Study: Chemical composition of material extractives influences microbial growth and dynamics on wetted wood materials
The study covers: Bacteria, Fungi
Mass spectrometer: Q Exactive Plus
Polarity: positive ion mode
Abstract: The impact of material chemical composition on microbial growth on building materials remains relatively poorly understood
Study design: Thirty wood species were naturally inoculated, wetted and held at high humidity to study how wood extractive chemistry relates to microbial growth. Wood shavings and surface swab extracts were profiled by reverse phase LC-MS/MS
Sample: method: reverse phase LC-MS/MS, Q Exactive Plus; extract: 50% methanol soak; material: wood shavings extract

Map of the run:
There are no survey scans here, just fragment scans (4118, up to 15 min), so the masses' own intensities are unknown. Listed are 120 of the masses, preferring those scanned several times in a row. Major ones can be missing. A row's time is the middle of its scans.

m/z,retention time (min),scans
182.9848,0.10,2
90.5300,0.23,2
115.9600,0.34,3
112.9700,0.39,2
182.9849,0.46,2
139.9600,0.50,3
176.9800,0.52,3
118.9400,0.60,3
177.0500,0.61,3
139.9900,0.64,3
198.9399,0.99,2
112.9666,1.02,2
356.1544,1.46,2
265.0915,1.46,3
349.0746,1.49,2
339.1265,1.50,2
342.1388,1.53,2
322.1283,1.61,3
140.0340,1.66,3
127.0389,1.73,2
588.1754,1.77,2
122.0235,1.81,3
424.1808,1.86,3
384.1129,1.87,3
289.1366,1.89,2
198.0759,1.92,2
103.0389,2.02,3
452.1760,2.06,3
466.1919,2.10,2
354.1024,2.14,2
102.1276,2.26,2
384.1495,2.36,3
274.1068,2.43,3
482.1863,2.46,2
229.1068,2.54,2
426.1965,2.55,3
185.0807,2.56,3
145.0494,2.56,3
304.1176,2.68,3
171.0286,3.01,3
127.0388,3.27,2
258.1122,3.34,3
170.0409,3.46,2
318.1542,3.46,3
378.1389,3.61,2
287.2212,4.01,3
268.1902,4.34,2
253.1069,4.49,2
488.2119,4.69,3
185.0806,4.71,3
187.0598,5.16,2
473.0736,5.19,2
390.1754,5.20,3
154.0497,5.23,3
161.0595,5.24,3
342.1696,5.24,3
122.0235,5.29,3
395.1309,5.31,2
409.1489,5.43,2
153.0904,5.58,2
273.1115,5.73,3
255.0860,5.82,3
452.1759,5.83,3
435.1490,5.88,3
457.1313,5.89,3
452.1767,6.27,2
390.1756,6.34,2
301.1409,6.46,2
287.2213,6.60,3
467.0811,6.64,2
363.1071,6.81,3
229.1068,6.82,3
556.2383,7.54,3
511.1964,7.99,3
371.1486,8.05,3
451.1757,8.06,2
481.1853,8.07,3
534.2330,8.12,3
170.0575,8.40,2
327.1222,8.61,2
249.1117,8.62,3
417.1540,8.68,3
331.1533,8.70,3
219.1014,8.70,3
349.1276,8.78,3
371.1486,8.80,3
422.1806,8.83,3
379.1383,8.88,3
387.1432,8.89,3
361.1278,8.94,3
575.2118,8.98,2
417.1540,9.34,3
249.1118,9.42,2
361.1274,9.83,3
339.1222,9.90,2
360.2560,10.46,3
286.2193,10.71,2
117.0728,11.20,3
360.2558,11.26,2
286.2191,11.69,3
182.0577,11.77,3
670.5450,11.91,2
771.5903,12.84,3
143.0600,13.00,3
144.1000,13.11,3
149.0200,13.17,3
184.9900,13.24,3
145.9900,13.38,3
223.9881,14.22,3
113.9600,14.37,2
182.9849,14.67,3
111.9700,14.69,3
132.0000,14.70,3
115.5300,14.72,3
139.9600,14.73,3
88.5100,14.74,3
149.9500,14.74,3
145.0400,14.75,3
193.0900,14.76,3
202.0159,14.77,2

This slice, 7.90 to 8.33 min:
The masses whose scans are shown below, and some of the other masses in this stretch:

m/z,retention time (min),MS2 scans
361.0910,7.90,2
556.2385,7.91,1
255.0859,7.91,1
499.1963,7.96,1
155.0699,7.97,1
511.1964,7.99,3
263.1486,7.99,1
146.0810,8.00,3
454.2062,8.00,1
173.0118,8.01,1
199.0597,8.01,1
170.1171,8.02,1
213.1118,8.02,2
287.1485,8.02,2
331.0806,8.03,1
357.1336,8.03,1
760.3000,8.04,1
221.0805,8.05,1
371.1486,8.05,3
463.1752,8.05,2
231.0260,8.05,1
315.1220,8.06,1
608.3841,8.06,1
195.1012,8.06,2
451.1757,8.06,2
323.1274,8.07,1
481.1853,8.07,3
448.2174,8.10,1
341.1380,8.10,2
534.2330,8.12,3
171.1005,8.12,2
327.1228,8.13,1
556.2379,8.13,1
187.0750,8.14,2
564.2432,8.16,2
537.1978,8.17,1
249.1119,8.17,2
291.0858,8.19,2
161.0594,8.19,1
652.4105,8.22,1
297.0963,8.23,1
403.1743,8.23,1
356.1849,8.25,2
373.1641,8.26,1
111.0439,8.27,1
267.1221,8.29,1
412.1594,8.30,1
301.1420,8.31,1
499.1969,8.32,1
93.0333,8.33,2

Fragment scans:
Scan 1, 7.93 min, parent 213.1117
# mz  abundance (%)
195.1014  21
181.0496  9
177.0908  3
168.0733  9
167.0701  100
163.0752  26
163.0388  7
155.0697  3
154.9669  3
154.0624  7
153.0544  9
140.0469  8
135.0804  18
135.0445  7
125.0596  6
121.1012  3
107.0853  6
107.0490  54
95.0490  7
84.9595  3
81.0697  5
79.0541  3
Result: Ion formula C11H17O4+; adduct and structure open. (p = 1.00).
Peak formulas, by exact mass: m/z 81.0697 C6H9+ loss of C5H8O4; m/z 95.0490 C6H7O+ loss of C5H10O3; m/z 107.0490 C7H7O+ loss of C4H10O3; m/z 107.0853 C8H11+ loss of C3H6O4; m/z 125.0596 C7H9O2+ loss of C4H8O2; m/z 135.0445 C8H7O2+; m/z 135.0804 C9H11O+ loss of C2H6O3; m/z 153.0544 C8H9O3+ loss of C3H8O; m/z 163.0752 C10H11O2+; m/z 167.0701 C9H11O3+ loss of C2H6O; m/z 195.1014 C11H15O3+ loss of H2O

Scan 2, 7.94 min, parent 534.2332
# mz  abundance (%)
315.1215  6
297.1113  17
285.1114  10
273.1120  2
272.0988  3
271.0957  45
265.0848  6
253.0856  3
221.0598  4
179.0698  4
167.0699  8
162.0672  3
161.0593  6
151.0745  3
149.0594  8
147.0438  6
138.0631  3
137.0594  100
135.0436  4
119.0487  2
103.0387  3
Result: Ion C27H36NO10+, likely [M+NH4]+ of C27H32O10; structure open. (p = 0.98). Class: Dibenzylbutane lignans.
Peak formulas, by exact mass: m/z 135.0436 C8H7O2+; m/z 137.0594 C8H9O2+; m/z 147.0438 C9H7O2+; m/z 149.0594 C9H9O2+; m/z 161.0593 C10H9O2+; m/z 167.0699 C9H11O3+; m/z 265.0848 C17H13O3+; m/z 271.0957 C16H15O4+; m/z 285.1114 C17H17O4+; m/z 297.1113 C18H17O4+; m/z 315.1215 C18H19O5+
Candidates for C27H32O10 [M+NH4]+, with the chance of each: COc1cc(C(O)C(CO)Oc2ccc(C(O)C(CO)c3ccc(O)c(OC)c3)cc2OC)ccc1O (0.44); COc1cc(C(O)C(CO)Oc2ccc(C(O)C(CO)Oc3ccccc3OC)cc2OC)ccc1O (0.06); none of these (0.50)

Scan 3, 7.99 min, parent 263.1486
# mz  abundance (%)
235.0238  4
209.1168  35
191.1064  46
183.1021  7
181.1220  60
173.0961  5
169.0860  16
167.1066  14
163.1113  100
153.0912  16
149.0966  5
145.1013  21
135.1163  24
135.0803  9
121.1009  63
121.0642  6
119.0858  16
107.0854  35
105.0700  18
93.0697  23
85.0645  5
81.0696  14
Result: Ion C12H23O6+, likely [M+H]+ of C12H22O6; structure open. (p = 0.98).
Peak formulas, by exact mass: m/z 81.0696 C6H9+ loss of C6H14O6; m/z 85.0645 C5H9O+ loss of C7H14O5; m/z 93.0697 C7H9+; m/z 105.0700 C8H9+; m/z 107.0854 C8H11+; m/z 119.0858 C9H11+; m/z 121.0642 C8H9O+; m/z 121.1009 C9H13+; m/z 135.0803 C9H11O+; m/z 135.1163 C10H15+; m/z 145.1013 C11H13+; m/z 149.0966 C10H13O+; m/z 153.0912 C9H13O2+; m/z 163.1113 C11H15O+; m/z 167.1066 C10H15O2+; m/z 169.0860 C9H13O3+; m/z 173.0961 C12H13O+; m/z 181.1220 C11H17O2+; m/z 183.1021 C10H15O3+; m/z 191.1064 C12H15O2+; m/z 209.1168 C12H17O3+ loss of 3 H2O

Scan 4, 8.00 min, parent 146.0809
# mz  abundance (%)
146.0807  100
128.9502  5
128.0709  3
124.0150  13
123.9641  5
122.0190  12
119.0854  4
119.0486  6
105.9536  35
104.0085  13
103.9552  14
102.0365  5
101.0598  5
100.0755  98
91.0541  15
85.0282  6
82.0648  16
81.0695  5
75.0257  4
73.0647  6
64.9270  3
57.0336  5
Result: Ion C6H12NO3+, likely [M+H]+ of C6H11NO3; structure open. (p = 0.96). Class: Carboxylic acids and derivatives.
Peak formulas, by exact mass: m/z 57.0336 C3H5O+ loss of C3H7NO2; m/z 73.0647 C4H9O+ loss of C2H3NO2; m/z 82.0648 C5H8N+ loss of CH2O2 + H2O; m/z 85.0282 C4H5O2+ loss of C2H7NO; m/z 100.0755 C5H10NO+ loss of CH2O2; m/z 101.0598 C5H9O2+ loss of CH3NO; m/z 146.0807 precursor
Candidates for C6H11NO3 [M+H]+, with the chance of each: CN1CC(O)CC1C(=O)O (0.05); O=C(O)C1CCC(O)CN1 (0.05); O=C(O)C1CC(O)CCN1 (0.03); none of these (0.87)

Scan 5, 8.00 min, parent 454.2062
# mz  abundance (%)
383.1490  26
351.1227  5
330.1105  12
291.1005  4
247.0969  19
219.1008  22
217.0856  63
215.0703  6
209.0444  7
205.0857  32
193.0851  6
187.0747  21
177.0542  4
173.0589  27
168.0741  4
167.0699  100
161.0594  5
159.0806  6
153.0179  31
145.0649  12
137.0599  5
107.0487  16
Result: Ion C22H32NO9+, likely [M+NH4]+ of C22H28O9; structure open. (p = 0.95).
Peak formulas, by exact mass: m/z 107.0487 C7H7O+; m/z 137.0599 C8H9O2+; m/z 145.0649 C10H9O+; m/z 153.0179 C7H5O4+; m/z 159.0806 C11H11O+; m/z 161.0594 C10H9O2+; m/z 167.0699 C9H11O3+; m/z 173.0589 C11H9O2+; m/z 177.0542 C10H9O3+; m/z 187.0747 C12H11O2+; m/z 193.0851 C11H13O3+; m/z 205.0857 C12H13O3+; m/z 209.0444 C10H9O5+; m/z 215.0703 C13H11O3+; m/z 217.0856 C13H13O3+; m/z 219.1008 C13H15O3+; m/z 247.0969 C14H15O4+; m/z 351.1227 C21H19O5+; m/z 383.1490 C22H23O6+

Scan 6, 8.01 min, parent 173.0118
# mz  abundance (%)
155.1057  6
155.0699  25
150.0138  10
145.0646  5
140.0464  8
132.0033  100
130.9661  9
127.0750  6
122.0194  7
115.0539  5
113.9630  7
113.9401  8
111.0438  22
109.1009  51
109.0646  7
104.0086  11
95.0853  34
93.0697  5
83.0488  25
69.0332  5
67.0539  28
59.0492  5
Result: No formula scored well. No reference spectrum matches.

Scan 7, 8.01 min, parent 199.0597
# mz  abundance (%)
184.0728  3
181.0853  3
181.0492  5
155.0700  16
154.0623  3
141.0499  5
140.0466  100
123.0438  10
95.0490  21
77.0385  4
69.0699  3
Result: Syringic acid, C9H10O5, [M+H]+, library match (level 2). SMILES COc1cc(C(=O)O)cc(OC)c1O.
Peak formulas, by exact mass: m/z 77.0385 C6H5+ phenyl; m/z 95.0490 C6H7O+ loss of C3H4O4; m/z 123.0438 C7H7O2+ loss of C2H4O3; m/z 140.0466 C7H8O3+•; m/z 155.0700 C8H11O3+ loss of CO2; m/z 181.0492 C9H9O4+ loss of H2O

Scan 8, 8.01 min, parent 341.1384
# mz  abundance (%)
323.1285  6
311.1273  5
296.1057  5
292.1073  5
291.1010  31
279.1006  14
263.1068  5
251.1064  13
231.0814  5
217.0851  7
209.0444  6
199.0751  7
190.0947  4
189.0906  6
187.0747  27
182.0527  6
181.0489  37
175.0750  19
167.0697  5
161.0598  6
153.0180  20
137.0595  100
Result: Ion formula C20H21O5+; adduct and structure open. (p = 1.00).
Peak formulas, by exact mass: m/z 137.0595 C8H9O2+; m/z 153.0180 C7H5O4+ loss of C13H16O; m/z 161.0598 C10H9O2+ loss of C10H12O3; m/z 167.0697 C9H11O3+ loss of C11H10O2; m/z 175.0750 C11H11O2+ loss of C9H10O3; m/z 181.0489 C9H9O4+ loss of C11H12O; m/z 187.0747 C12H11O2+ loss of C8H10O3; m/z 189.0906 C12H13O2+ loss of C8H8O3; m/z 199.0751 C13H11O2+ loss of C7H10O3; m/z 209.0444 C10H9O5+ loss of C10H12; m/z 217.0851 C13H13O3+ loss of C7H8O2; m/z 251.1064 C17H15O2+ loss of C3H6O3; m/z 263.1068 C18H15O2+ loss of C2H6O3; m/z 279.1006 C18H15O3+ loss of C2H6O2; m/z 291.1010 C19H15O3+; m/z 311.1273 C19H19O4+ loss of CH2O; m/z 323.1285 C20H19O4+ loss of H2O

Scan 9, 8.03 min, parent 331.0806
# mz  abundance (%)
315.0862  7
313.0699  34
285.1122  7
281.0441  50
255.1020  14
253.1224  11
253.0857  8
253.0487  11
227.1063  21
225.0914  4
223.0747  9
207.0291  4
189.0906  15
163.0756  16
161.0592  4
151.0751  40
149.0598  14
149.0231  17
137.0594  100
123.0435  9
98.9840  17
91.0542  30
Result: Ion formula C17H15O7+; adduct and structure open. (p = 0.99).
Peak formulas, by exact mass: m/z 91.0542 C7H7+; m/z 123.0435 C7H7O2+; m/z 137.0594 C8H9O2+ loss of C9H6O5; m/z 149.0231 C8H5O3+ loss of C9H10O4; m/z 149.0598 C9H9O2+ loss of C8H6O5; m/z 151.0751 C9H11O2+ loss of C8H4O5; m/z 163.0756 C10H11O2+ loss of C7H4O5; m/z 223.0747 C15H11O2+ loss of C2H4O5; m/z 225.0914 C15H13O2+ loss of C2H2O5; m/z 253.0487 C15H9O4+ loss of C2H6O3; m/z 253.0857 C16H13O3+ loss of CH2O4; m/z 281.0441 C16H9O5+; m/z 313.0699 C17H13O6+ loss of H2O

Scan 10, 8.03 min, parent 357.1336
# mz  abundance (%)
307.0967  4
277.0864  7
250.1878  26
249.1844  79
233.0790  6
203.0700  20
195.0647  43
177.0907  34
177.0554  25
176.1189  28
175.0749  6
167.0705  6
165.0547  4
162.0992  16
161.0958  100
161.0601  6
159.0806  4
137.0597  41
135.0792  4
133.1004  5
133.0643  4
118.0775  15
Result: Ion formula C20H21O6+; adduct and structure open. (p = 0.94).
Peak formulas, by exact mass: m/z 118.0775 C9H10+•; m/z 133.0643 C9H9O+; m/z 133.1004 C10H13+; m/z 137.0597 C8H9O2+; m/z 159.0806 C11H11O+ loss of C9H10O5; m/z 161.0601 C10H9O2+ loss of C10H12O4; m/z 161.0958 C11H13O+ loss of C9H8O5; m/z 165.0547 C9H9O3+ loss of C11H12O3; m/z 167.0705 C9H11O3+ loss of C11H10O3; m/z 175.0749 C11H11O2+ loss of C9H10O4; m/z 176.1189 C12H16O+•; m/z 177.0907 C11H13O2+ loss of C9H8O4; m/z 195.0647 C10H11O4+ loss of C10H10O2; m/z 203.0700 C12H11O3+ loss of C8H10O3; m/z 277.0864 C18H13O3+; m/z 307.0967 C19H15O4+
Candidates, with the chance of each: Pluviatilol, COc1cc(C2OCC3C(c4ccc5c(c4)OCO5)OCC23)ccc1O as [M+H]+ (0.08); 6-hydroxypinoresinol, COc1cc(C2OCC3C2COC3(O)c2ccc(O)c(OC)c2)ccc1O as [M+H-H2O]+ (0.04); Balanophonin, COc1cc(C2Oc3c(OC)cc(C=CC=O)cc3C2CO)ccc1O as [M+H]+ (0.04); none of these (0.84)

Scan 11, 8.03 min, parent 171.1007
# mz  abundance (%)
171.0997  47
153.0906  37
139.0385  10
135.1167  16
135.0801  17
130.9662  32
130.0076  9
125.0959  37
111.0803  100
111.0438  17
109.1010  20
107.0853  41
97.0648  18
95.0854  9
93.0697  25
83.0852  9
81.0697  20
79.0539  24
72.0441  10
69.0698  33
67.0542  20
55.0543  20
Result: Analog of 6-[(2Z)-pent-2-en-1-yl]oxan-2-one (CCC=CCC1CCCC(=O)O1); mass difference +1.9793, +O -CH2. So [M+H]+ of C9H14O3. Treat the relationship as a lead only.
Peak formulas, by exact mass: m/z 55.0543 C4H7+ loss of C5H8O3; m/z 67.0542 C5H7+ loss of C4H8O3; m/z 69.0698 C5H9+ loss of C4H6O3; m/z 79.0539 C6H7+ loss of C3H8O3; m/z 81.0697 C6H9+ loss of C3H6O3; m/z 83.0852 C6H11+ loss of C3H4O3; m/z 93.0697 C7H9+ loss of C2H6O3; m/z 95.0854 C7H11+ loss of C2H4O3; m/z 97.0648 C6H9O+ loss of C3H6O2; m/z 107.0853 C8H11+ loss of CH2O2 + H2O; m/z 109.1010 C8H13+ loss of CH2O3; m/z 111.0438 C6H7O2+ loss of C3H8O; m/z 111.0803 C7H11O+ loss of C2H4O2; m/z 125.0959 C8H13O+ loss of CH2O2; m/z 135.0801 C9H11O+ loss of 2 H2O; m/z 153.0906 C9H13O2+ loss of H2O; m/z 171.0997 precursor

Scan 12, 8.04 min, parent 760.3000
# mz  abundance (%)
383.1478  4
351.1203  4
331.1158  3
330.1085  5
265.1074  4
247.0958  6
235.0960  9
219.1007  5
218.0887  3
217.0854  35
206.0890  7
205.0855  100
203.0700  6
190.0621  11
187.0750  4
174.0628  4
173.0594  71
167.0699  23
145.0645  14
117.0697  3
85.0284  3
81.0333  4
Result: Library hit: Eleutheroside E; C34H46O18; [M+NH4]+; COc1cc(C2OCC3C(c4cc(OC)c(OC5OC(CO)C(O)C(O)C5O)c(OC)c4)OCC23)cc(OC)c1OC1OC(CO)C(O)C(O)C1O. Stereochemistry is not determined. Belongs to Lignans, neolignans and related compounds > Lignan glycosides.
Peak formulas, by exact mass: m/z 167.0699 C9H11O3+; m/z 173.0594 C11H9O2+; m/z 190.0621 C11H10O3+•; m/z 203.0700 C12H11O3+; m/z 205.0855 C12H13O3+; m/z 217.0854 C13H13O3+; m/z 219.1007 C13H15O3+; m/z 235.0960 C13H15O4+; m/z 247.0958 C14H15O4+; m/z 265.1074 C14H17O5+; m/z 331.1158 C18H19O6+; m/z 383.1478 C22H23O6+

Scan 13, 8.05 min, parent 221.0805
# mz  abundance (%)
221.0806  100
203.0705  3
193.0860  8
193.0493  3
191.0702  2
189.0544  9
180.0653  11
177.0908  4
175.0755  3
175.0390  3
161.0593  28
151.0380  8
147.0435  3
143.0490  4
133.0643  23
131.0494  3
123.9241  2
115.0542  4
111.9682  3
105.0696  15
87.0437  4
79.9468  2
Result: Ion formula C12H13O4+; adduct and structure open. (p = 1.00).
Peak formulas, by exact mass: m/z 87.0437 C4H7O2+ loss of C8H6O2; m/z 105.0696 C8H9+ loss of C4H4O4; m/z 115.0542 C9H7+ loss of C3H6O4; m/z 131.0494 C9H7O+ loss of C3H6O3; m/z 133.0643 C9H9O+ loss of C3H4O3; m/z 143.0490 C10H7O+ loss of C2H6O3; m/z 147.0435 C9H7O2+ loss of C3H6O2; m/z 151.0380 C8H7O3+ loss of C4H6O; m/z 161.0593 C10H9O2+ loss of C2H4O2; m/z 175.0390 C10H7O3+ loss of C2H6O; m/z 175.0755 C11H11O2+ loss of CH2O2; m/z 177.0908 C11H13O2+ loss of CO2; m/z 189.0544 C11H9O3+ loss of CH4O; m/z 191.0702 C11H11O3+ loss of CH2O; m/z 193.0493 C10H9O4+ loss of C2H4; m/z 193.0860 C11H13O3+ loss of CO; m/z 203.0705 C12H11O3+ loss of H2O; m/z 221.0806 precursor

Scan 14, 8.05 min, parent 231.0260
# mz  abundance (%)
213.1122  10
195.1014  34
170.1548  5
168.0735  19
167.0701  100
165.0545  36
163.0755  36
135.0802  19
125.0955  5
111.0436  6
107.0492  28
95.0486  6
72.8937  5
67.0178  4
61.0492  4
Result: Tentative composition C10H8NaO5+. Another ion of the same compound would help confirm this. Much of the strong signal is not assigned to this ion.

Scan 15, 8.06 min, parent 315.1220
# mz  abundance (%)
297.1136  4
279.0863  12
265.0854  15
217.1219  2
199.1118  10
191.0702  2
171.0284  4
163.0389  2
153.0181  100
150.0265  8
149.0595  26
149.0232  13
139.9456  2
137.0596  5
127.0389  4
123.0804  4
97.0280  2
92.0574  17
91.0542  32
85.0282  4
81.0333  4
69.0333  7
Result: Ion C18H19O5+, likely [M+H]+ of C18H18O5; structure open. (p = 0.83).
Peak formulas, by exact mass: m/z 69.0333 C4H5O+; m/z 81.0333 C5H5O+; m/z 91.0542 C7H7+; m/z 127.0389 C6H7O3+ loss of C12H12O2; m/z 137.0596 C8H9O2+ loss of C10H10O3; m/z 149.0232 C8H5O3+ loss of C10H14O2; m/z 149.0595 C9H9O2+ loss of C9H10O3; m/z 153.0181 C7H5O4+ loss of C11H14O; m/z 199.1118 C14H15O+ loss of C4H4O4; m/z 265.0854 C17H13O3+

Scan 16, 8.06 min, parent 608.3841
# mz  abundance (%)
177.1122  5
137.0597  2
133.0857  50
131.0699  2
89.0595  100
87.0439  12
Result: Tentative: HO-PEG13-OH (C26H54O14, [M+NH4]+), OCCOCCOCCOCCOCCOCCOCCOCCOCCOCCOCCOCCOCCO, or a close isomer.
Peak formulas, by exact mass: m/z 87.0439 C4H7O2+; m/z 89.0595 C4H9O2+; m/z 133.0857 C6H13O3+; m/z 177.1122 C8H17O4+

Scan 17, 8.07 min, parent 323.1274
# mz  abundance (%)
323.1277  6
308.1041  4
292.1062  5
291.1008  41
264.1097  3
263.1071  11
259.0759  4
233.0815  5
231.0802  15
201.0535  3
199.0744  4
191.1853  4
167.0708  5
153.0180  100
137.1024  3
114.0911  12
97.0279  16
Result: Ion formula C20H19O4+; adduct and structure open. (p = 0.99).
Peak formulas, by exact mass: m/z 97.0279 C5H5O2+; m/z 153.0180 C7H5O4+ loss of C13H14; m/z 167.0708 C9H11O3+ loss of C11H8O; m/z 231.0802 C17H11O+ loss of C3H8O3; m/z 263.1071 C18H15O2+ loss of C2H4O2; m/z 291.1008 C19H15O3+ loss of CH4O; m/z 323.1277 precursor

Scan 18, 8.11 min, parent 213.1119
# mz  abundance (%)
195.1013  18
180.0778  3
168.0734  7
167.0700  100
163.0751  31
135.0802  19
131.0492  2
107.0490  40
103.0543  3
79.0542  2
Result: Ion formula C11H17O4+; adduct and structure open. (p = 1.00).
Peak formulas, by exact mass: m/z 107.0490 C7H7O+ loss of C4H10O3; m/z 135.0802 C9H11O+ loss of C2H6O3; m/z 163.0751 C10H11O2+; m/z 167.0700 C9H11O3+ loss of C2H6O; m/z 195.1013 C11H15O3+ loss of H2O

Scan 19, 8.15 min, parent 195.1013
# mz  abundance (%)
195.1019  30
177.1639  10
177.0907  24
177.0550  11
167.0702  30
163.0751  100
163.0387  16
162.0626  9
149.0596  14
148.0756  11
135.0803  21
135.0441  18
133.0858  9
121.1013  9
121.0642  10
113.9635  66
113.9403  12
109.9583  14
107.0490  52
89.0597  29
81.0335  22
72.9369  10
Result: Ion formula C11H15O3+; adduct and structure open. May be an in-source fragment. (p = 1.00).
Peak formulas, by exact mass: m/z 81.0335 C5H5O+ loss of C6H10O2; m/z 107.0490 C7H7O+ loss of C4H8O2; m/z 121.0642 C8H9O+ loss of C3H6O2; m/z 121.1013 C9H13+ loss of C2H2O3; m/z 135.0441 C8H7O2+ loss of C3H8O; m/z 135.0803 C9H11O+ loss of C2H4O2; m/z 149.0596 C9H9O2+ loss of C2H6O; m/z 163.0751 C10H11O2+ loss of CH4O; m/z 167.0702 C9H11O3+ loss of C2H4; m/z 177.0907 C11H13O2+ loss of H2O; m/z 195.1019 precursor

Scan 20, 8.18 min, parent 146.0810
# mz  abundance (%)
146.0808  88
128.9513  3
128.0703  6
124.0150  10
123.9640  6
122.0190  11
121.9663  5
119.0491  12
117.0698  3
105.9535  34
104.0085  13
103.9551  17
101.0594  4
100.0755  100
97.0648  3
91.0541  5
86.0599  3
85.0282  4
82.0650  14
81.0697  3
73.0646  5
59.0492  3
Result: Ion C6H12NO3+, likely [M+H]+ of C6H11NO3; structure open. (p = 0.96). Class: Carboxylic acids and derivatives.
Peak formulas, by exact mass: m/z 73.0646 C4H9O+ loss of C2H3NO2; m/z 82.0650 C5H8N+ loss of CH2O2 + H2O; m/z 85.0282 C4H5O2+ loss of C2H7NO; m/z 100.0755 C5H10NO+ loss of CH2O2; m/z 128.0703 C6H10NO2+ loss of H2O; m/z 146.0808 precursor
Candidates for C6H11NO3 [M+H]+, with the chance of each: CN1CC(O)CC1C(=O)O (0.05); O=C(O)C1CCC(O)CN1 (0.05); O=C(O)C1CC(O)CCN1 (0.03); none of these (0.87)

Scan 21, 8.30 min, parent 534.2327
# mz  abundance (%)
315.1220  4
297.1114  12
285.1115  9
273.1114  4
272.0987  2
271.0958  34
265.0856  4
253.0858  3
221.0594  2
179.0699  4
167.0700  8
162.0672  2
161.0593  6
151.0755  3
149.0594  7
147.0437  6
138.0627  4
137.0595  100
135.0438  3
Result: Ion C27H36NO10+, likely [M+NH4]+ of C27H32O10; structure open. (p = 0.98). Class: Dibenzylbutane lignans.
Peak formulas, by exact mass: m/z 137.0595 C8H9O2+; m/z 147.0437 C9H7O2+; m/z 149.0594 C9H9O2+; m/z 161.0593 C10H9O2+; m/z 167.0700 C9H11O3+; m/z 265.0856 C17H13O3+; m/z 271.0958 C16H15O4+; m/z 285.1115 C17H17O4+; m/z 297.1114 C18H17O4+; m/z 315.1220 C18H19O5+
Candidates for C27H32O10 [M+NH4]+, with the chance of each: COc1cc(C(O)C(CO)Oc2ccc(C(O)C(CO)c3ccc(O)c(OC)c3)cc2OC)ccc1O (0.44); COc1cc(C(O)C(CO)Oc2ccc(C(O)C(CO)Oc3ccccc3OC)cc2OC)ccc1O (0.06); none of these (0.50)

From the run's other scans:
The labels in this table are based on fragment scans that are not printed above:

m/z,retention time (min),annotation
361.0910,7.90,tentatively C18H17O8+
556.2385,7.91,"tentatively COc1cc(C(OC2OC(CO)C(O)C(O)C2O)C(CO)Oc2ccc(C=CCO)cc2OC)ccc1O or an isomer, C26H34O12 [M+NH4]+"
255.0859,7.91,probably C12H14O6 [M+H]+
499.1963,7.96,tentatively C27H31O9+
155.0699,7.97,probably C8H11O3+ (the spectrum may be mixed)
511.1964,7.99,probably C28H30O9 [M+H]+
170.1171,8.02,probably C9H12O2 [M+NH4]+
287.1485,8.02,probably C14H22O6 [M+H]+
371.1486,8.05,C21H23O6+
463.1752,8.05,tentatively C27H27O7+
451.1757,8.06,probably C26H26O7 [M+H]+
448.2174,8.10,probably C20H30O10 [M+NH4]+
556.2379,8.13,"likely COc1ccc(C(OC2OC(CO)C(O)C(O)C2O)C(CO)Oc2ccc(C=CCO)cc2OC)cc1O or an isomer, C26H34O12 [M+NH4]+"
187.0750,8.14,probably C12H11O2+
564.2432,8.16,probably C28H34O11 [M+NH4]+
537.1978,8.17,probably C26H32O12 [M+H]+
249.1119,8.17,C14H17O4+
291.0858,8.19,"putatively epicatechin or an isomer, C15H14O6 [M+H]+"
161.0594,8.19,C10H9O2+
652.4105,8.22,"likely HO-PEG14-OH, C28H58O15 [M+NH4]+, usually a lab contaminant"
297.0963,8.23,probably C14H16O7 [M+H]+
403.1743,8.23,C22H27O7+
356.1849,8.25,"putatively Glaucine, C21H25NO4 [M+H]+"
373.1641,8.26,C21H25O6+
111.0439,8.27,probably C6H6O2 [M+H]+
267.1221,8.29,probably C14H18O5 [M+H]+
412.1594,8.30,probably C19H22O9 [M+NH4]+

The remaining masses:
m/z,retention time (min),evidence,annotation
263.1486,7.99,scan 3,probably C12H22O6 [M+H]+
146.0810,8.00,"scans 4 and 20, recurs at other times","probably C6H11NO3 [M+H]+ (perhaps background, or a peak's tail)"
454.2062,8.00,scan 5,probably C22H28O9 [M+NH4]+
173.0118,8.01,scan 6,unassigned
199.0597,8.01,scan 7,"putatively Syringic acid, C9H10O5 [M+H]+"
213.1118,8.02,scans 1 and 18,C11H17O4+
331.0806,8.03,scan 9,C17H15O7+
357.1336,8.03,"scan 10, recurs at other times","C20H21O6+ (perhaps background, or a peak's tail)"
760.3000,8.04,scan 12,"putatively Eleutheroside E or an isomer, C34H46O18 [M+NH4]+"
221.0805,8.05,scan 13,C12H13O4+
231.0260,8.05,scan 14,tentatively C10H8NaO5+ (the spectrum may be mixed)
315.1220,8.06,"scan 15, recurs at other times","probably C18H18O5 [M+H]+ (perhaps background, or a peak's tail)"
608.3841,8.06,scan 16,"tentatively HO-PEG13-OH or an isomer, C26H54O14 [M+NH4]+, usually a lab contaminant"
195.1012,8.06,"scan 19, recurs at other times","C11H15O3+ (perhaps background, or a peak's tail)"
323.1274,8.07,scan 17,C20H19O4+
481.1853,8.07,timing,probably [M+H-2H2O]+ of the molecule that gives 534.2330 (C27H32O10)
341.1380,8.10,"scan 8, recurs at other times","C20H21O5+ (perhaps background, or a peak's tail)"
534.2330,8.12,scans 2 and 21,probably C27H32O10 [M+NH4]+
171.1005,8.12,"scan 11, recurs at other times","probably C9H14O3 [M+H]+ (perhaps background, or a peak's tail)"
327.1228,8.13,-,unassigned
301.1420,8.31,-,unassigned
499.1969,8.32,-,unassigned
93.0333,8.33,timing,probably [M+H-H2O]+ of the molecule that gives 111.0439 (C6H6O2)

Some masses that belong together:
- At 8.12 min, 2 masses probably come from one molecule, C27H32O10: 534.2330 [M+NH4]+ and 481.1853 [M+H-2H2O]+.
- At 8.27 min, 2 masses probably come from one molecule, C6H6O2: 111.0439 [M+H]+ and 93.0333 [M+H-H2O]+.